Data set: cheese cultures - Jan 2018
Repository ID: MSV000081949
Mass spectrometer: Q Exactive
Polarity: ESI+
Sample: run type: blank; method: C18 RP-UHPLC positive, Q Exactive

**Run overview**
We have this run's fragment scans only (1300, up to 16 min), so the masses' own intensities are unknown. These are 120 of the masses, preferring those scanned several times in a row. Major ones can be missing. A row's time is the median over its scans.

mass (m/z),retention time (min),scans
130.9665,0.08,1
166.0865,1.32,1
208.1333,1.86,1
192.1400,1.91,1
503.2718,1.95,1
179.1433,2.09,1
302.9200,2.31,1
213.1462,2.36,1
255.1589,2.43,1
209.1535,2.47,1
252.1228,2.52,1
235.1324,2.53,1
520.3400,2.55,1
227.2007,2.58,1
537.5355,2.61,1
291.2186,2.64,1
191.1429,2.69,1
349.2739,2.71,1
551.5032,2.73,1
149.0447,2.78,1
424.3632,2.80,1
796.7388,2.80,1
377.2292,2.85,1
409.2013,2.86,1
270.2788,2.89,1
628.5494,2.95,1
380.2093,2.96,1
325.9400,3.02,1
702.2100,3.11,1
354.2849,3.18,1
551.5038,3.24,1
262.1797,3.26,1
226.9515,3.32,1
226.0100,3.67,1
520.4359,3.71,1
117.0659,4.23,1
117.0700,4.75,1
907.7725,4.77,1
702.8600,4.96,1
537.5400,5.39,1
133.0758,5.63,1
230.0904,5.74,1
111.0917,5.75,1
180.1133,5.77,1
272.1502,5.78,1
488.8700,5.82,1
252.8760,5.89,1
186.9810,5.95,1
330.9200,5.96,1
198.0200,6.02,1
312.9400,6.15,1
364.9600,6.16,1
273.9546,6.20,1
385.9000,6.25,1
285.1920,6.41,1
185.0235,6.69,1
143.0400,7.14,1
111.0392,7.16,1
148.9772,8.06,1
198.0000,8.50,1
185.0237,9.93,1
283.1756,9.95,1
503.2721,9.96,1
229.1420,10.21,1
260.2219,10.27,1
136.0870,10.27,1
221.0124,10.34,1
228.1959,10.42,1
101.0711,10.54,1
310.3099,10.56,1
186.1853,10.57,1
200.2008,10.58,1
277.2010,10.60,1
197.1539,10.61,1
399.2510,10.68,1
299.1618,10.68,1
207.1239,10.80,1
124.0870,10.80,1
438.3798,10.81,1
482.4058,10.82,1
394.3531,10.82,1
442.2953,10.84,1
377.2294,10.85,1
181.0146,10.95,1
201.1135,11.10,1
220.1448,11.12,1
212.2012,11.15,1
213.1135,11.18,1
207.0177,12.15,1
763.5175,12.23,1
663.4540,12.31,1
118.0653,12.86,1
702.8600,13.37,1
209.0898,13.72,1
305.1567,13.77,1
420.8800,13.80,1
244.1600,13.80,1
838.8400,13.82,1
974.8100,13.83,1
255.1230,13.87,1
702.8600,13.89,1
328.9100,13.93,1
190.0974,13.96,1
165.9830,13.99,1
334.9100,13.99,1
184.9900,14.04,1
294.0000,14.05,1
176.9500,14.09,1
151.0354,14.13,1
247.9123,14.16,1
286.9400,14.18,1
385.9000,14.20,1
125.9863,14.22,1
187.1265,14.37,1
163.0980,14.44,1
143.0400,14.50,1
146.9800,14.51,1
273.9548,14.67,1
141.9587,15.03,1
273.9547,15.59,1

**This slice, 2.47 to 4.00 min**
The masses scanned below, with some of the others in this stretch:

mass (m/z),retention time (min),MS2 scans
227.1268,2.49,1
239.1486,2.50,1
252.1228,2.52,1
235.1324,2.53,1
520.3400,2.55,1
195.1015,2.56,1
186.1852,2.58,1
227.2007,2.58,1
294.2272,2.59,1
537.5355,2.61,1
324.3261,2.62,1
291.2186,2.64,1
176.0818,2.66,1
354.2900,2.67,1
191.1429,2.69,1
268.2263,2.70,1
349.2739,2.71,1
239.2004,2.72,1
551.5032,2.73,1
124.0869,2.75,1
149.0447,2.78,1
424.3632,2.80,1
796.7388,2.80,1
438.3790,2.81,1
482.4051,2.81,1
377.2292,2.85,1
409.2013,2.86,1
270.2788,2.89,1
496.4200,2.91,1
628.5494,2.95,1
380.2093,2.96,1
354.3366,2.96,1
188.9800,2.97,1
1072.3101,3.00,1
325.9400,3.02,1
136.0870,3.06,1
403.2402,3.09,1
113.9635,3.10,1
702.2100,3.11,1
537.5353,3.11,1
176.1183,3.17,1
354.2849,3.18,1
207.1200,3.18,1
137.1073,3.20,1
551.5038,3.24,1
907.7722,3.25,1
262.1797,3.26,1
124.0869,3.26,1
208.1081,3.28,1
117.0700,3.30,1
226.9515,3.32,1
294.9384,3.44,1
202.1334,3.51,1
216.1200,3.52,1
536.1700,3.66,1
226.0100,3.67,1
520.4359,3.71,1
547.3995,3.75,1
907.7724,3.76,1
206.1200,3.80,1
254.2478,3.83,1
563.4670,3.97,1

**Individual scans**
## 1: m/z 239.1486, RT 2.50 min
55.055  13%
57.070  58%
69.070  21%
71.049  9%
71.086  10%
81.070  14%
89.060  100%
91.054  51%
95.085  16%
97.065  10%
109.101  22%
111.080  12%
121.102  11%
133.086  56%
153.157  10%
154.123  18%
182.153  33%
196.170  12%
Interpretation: Best ion formula, uncertain: C10H23O6+. A better scan would help confirm this.
Fragment ions: 55.055 C4H7+; 57.070 C4H9+ loss of C6H14O6; 69.070 C5H9+; 71.049 C4H7O+; 71.086 C5H11+ loss of C5H12O6; 81.070 C6H9+; 89.060 C4H9O2+ loss of C6H14O4; 91.054 C7H7+; 95.085 C7H11+; 97.065 C6H9O+; 109.101 C8H13+; 111.080 C7H11O+; 121.102 C9H13+; 133.086 C6H13O3+ loss of C4H10O3
Possible structures for C10H22O6 [M+H]+ (probability): pentaethylene glycol, OCCOCCOCCOCCOCCO 28%; other 72%

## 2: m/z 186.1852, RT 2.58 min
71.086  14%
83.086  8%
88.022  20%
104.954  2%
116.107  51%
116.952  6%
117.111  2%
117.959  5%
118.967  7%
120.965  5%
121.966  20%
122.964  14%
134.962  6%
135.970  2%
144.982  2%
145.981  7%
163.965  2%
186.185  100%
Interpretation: Ion C11H24NO+, likely [M+H]+ of C11H23NO; structure open.

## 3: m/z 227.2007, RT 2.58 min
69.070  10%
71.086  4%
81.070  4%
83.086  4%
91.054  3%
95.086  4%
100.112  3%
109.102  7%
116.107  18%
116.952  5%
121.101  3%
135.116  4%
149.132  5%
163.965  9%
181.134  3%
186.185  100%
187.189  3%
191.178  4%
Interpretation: Ion formula C14H27O2+; adduct and structure open. A better scan would help confirm this. Much of the strong signal is not assigned to this ion.

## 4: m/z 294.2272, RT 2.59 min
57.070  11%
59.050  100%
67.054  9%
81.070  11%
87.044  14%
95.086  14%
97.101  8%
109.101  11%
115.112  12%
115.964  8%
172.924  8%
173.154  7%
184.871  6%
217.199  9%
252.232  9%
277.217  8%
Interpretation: Ion C14H32NO5+, likely [M+NH4]+ of C14H28O5; structure open.
Fragment ions: 57.070 C4H9+; 59.050 C3H7O+; 67.054 C5H7+; 81.070 C6H9+; 87.044 C4H7O2+; 95.086 C7H11+; 97.101 C7H13+; 109.101 C8H13+; 115.112 C7H15O+ loss of C7H17NO4; 173.154 C10H21O2+ loss of C4H11NO3

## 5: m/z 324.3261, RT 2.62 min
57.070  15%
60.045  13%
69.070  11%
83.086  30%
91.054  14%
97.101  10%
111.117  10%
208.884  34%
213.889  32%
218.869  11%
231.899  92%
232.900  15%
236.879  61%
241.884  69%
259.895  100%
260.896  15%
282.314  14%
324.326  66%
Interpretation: Ion formula C21H42NO+; adduct and structure open. A better scan would help confirm this. Much of the strong signal is not assigned to this ion.

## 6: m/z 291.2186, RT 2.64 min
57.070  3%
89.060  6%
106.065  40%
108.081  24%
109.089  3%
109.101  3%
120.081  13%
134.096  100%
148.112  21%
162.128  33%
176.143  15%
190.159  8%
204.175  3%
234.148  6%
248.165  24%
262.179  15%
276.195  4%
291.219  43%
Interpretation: By mass alone: 162.128 C11H16N+, 148.112 C10H14N+, 134.096 C9H12N+, 120.081 C8H10N+, 108.081 C7H10N+, 106.065 C7H8N+, 89.060 C4H9O2+. Formula: undetermined. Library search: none.

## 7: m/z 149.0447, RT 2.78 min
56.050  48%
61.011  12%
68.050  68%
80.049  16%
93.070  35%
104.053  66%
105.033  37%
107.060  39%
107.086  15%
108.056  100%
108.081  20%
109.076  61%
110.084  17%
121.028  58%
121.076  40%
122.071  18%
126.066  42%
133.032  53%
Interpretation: By mass alone: 80.049 C5H6N+, 56.050 C3H6N+. Formula: undetermined. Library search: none.

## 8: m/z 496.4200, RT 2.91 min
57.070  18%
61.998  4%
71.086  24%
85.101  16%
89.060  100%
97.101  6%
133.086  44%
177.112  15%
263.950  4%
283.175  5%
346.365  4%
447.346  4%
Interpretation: Tentatively 3,6,9,12,15,18-Hexaoxadotriacontan-1-ol, CCCCCCCCCCCCCCOCCOCCOCCOCCOCCOCCO or a related isomer (C26H54O7, [M+NH4]+). Likely class: Organooxygen compounds.
Fragment ions: 57.070 C4H9+; 71.086 C5H11+; 85.101 C6H13+; 97.101 C7H13+; 283.175 C12H27O7+
Possible structures for C26H54O7 [M+NH4]+ (probability): 3,6,9,12,15,18-Hexaoxadotriacontan-1-ol, CCCCCCCCCCCCCCOCCOCCOCCOCCOCCOCCO 35%; other 65%

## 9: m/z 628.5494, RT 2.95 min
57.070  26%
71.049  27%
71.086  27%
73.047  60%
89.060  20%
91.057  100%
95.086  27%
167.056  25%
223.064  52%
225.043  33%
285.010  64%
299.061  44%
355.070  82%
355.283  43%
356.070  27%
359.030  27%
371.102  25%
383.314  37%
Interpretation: Reads as siloxane background ion.

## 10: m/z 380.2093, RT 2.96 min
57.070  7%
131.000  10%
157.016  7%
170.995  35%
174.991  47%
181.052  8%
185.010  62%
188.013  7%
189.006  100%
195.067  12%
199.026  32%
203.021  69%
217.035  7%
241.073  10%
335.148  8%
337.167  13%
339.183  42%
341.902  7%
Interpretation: Reads as metal adduct ion.

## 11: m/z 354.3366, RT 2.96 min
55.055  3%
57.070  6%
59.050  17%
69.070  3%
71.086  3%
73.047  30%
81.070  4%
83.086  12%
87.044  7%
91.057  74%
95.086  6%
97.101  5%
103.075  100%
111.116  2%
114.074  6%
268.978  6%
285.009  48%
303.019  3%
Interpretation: Best ion formula, uncertain: C22H44NO2+. Much of the strong signal is not assigned to this ion.

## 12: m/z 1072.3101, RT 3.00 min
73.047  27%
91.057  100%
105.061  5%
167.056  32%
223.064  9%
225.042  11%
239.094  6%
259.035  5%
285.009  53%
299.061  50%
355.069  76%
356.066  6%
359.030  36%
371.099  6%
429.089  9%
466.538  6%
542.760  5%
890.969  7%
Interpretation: Reads as siloxane background ion.

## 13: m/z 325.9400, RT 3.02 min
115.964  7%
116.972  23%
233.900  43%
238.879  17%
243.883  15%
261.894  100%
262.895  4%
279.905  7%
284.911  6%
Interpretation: Reads as inorganic or metal-containing ion.

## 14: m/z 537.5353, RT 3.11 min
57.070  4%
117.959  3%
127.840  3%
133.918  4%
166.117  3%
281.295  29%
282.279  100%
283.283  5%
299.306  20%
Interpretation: Tentatively N-[2-(hexadecanoylamino)ethyl]hexadecanamide, CCCCCCCCCCCCCCCC(=O)NCCNC(=O)CCCCCCCCCCCCCCC or a related isomer (C34H68N2O2, [M+H]+). Likely class: Fatty Acyls.
Fragment ions: 281.295 C18H37N2+; 282.279 C18H36NO+; 299.306 C18H39N2O+
Possible structures for C34H68N2O2 [M+H]+ (probability): N-[2-(hexadecanoylamino)ethyl]hexadecanamide, CCCCCCCCCCCCCCCC(=O)NCCNC(=O)CCCCCCCCCCCCCCC 39%; other 61%

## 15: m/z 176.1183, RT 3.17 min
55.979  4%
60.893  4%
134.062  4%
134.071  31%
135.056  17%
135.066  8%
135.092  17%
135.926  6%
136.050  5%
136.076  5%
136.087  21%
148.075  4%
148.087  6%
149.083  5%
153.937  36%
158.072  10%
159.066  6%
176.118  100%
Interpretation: Best ion formula, uncertain: C10H14N3+.

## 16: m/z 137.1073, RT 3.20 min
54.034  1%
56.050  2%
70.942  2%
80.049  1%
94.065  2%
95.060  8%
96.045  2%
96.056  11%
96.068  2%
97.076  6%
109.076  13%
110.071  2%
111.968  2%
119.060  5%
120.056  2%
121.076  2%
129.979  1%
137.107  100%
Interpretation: Ion C8H13N2+, likely [M+H]+ of C8H12N2; structure open.
Fragment ions: 54.034 C3H4N+ loss of C5H9N; 56.050 C3H6N+ loss of C5H7N; 80.049 C5H6N+ loss of C3H7N; 94.065 C6H8N+ loss of C2H5N; 95.060 C5H7N2+ loss of C3H6; 97.076 C5H9N2+ loss of C3H4; 109.076 C6H9N2+ loss of C2H4; 121.076 C7H9N2+ loss of CH4; 137.107 C8H13N2+ (precursor)
Possible structures for C8H12N2 [M+H]+ (probability): 2-ethyl-3,5-dimethylpyrazine, CCc1ncc(C)nc1C 6%; 2-Isopropyl-5-methylpyrazine, Cc1cnc(C(C)C)cn1 6%; 2,3,5,6-Tetramethylpyrazine, Cc1nc(C)c(C)nc1C 6%; other 82%

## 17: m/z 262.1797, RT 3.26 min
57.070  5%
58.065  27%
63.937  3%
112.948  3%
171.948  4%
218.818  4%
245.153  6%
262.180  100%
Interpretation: Best ion formula, uncertain: C16H24NO2+.
Fragment ions: 57.070 C4H9+; 58.065 C3H8N+; 245.153 C16H21O2+ loss of NH3; 262.180 C16H24NO2+ (precursor)

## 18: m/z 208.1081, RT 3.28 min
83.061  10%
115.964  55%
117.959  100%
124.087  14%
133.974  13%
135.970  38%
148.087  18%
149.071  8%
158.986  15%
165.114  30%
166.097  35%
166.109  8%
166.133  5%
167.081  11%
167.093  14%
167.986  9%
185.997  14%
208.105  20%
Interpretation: Best ion formula, uncertain: C10H14N3O2+. This spectrum alone may not be enough to confirm it. Much of the strong signal is not assigned to this ion.

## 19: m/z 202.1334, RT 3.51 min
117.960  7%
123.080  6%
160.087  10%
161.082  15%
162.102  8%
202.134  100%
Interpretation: Best ion formula, uncertain: C12H16N3+.
Fragment ions: 123.080 C6H9N3+•; 160.087 C9H10N3+ loss of C3H6; 162.102 C9H12N3+ loss of C3H4; 202.134 C12H16N3+ (precursor)

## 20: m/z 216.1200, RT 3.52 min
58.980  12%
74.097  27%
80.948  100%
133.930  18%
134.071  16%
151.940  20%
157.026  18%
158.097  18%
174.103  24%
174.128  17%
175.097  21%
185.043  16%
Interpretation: By mass alone: 134.071 C7H8N3+, 74.097 C4H12N+. Formula: undetermined. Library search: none.

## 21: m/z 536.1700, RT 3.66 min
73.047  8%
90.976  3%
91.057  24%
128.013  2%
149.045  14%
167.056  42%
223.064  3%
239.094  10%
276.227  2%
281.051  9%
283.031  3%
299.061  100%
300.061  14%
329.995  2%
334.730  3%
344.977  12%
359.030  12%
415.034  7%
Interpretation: Reads as siloxane background ion.

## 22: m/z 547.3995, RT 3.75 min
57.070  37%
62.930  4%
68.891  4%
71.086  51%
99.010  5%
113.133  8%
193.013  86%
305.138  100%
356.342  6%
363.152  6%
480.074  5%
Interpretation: Ion C33H55O6+, likely [M+H]+ of C33H54O6; structure open. Likely class: Benzene and substituted derivatives.
Fragment ions: 57.070 C4H9+; 71.086 C5H11+; 113.133 C8H17+; 193.013 C9H5O5+; 305.138 C17H21O5+

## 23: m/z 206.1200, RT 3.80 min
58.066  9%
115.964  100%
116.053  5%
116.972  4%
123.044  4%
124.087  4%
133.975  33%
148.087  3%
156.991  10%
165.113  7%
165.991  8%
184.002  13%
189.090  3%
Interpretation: By mass alone: 58.066 C3H8N+. Formula: undetermined. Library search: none.

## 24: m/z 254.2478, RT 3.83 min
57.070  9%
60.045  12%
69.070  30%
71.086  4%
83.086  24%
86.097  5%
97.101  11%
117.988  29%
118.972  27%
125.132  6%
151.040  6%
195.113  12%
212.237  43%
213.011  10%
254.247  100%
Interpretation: Ion formula C16H32NO+; adduct and structure open.
Fragment ions: 57.070 C4H9+ loss of C12H23NO; 60.045 C2H6NO+ loss of C14H26; 69.070 C5H9+ loss of C11H23NO; 71.086 C5H11+ loss of C11H21NO; 83.086 C6H11+ loss of C10H21NO; 86.097 C5H12N+ loss of C11H20O; 97.101 C7H13+ loss of C9H19NO; 125.132 C9H17+ loss of C7H15NO; 212.237 C14H30N+ loss of C2H2O; 254.247 C16H32NO+ (precursor)
Possible structures (probability): N-(3-hydroxytetradecan-2-yl)acetamide, CCCCCCCCCCCC(O)C(C)NC(C)=O as [M+H-H2O]+ 24%; N-[(Z)-tetradec-9-enyl]acetamide, CCCCC=CCCCCCCCCNC(C)=O as [M+H]+ 15%; other 61%

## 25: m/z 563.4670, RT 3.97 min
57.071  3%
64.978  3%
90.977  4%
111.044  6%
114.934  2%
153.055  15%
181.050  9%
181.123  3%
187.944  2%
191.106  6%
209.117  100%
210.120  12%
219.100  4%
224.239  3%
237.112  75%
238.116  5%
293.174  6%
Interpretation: Ion formula C35H63O5+; adduct and structure open.
Fragment ions: 111.044 C6H7O2+; 153.055 C8H9O3+; 181.050 C9H9O4+; 191.106 C12H15O2+; 209.117 C12H17O3+; 237.112 C13H17O4+; 293.174 C17H25O4+

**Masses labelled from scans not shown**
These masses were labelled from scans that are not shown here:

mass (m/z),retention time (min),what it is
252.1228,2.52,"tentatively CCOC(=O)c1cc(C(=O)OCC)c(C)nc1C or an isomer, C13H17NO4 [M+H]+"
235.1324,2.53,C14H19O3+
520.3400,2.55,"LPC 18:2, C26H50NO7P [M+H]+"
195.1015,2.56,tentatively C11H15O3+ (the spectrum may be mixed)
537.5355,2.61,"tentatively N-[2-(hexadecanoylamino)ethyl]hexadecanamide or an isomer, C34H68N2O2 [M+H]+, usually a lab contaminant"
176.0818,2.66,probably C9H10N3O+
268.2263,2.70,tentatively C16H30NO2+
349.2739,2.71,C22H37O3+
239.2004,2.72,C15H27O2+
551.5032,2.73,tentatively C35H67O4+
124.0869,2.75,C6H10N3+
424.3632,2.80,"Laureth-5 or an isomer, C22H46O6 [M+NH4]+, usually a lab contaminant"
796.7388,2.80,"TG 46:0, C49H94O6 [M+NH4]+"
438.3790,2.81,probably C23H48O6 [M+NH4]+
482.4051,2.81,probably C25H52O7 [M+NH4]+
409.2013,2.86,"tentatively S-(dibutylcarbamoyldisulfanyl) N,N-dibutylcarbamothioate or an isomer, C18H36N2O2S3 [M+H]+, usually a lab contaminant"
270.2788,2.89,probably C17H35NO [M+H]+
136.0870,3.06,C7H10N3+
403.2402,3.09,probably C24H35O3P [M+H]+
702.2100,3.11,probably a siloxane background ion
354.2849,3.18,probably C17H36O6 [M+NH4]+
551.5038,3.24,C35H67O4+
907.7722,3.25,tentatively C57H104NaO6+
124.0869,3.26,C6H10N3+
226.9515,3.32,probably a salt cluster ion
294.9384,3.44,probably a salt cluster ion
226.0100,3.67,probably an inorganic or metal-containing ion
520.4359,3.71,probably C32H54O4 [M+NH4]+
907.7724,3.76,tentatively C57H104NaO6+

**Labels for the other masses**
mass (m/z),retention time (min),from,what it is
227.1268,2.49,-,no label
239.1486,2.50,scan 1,tentatively C10H23O6+
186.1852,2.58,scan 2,probably C11H23NO [M+H]+
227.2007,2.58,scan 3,probably C14H27O2+ (the spectrum may be mixed)
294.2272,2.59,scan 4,probably C14H28O5 [M+NH4]+
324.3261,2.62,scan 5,probably C21H42NO+ (the spectrum may be mixed)
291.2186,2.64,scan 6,no label
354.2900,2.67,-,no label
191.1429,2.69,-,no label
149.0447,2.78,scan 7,no label
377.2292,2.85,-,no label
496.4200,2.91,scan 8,"tentatively 3,6,9,12,15,18-Hexaoxadotriacontan-1-ol or an isomer, C26H54O7 [M+NH4]+, usually a lab contaminant"
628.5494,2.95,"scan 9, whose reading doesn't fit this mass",no label
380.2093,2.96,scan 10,probably a metal adduct ion
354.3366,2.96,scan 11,tentatively C22H44NO2+ (the spectrum may be mixed)
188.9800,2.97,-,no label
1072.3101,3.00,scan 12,probably a siloxane background ion
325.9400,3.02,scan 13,probably an inorganic or metal-containing ion
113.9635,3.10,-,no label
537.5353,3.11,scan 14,"tentatively N-[2-(hexadecanoylamino)ethyl]hexadecanamide or an isomer, C34H68N2O2 [M+H]+, usually a lab contaminant"
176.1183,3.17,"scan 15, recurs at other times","tentatively C10H14N3+ (perhaps background, or a peak's tail)"
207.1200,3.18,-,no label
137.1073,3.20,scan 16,probably C8H12N2 [M+H]+
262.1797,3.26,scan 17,tentatively C16H24NO2+
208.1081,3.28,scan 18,tentatively C10H14N3O2+ (the spectrum may be mixed)
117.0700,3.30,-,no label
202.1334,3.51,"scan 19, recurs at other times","tentatively C12H16N3+ (perhaps background, or a peak's tail)"
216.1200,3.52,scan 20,no label
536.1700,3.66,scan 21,probably a siloxane background ion
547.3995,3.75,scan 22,probably C33H54O6 [M+H]+
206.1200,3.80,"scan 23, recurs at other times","no label (perhaps background, or a peak's tail)"
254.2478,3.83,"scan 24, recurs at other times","C16H32NO+ (perhaps background, or a peak's tail)"
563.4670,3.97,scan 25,C35H63O5+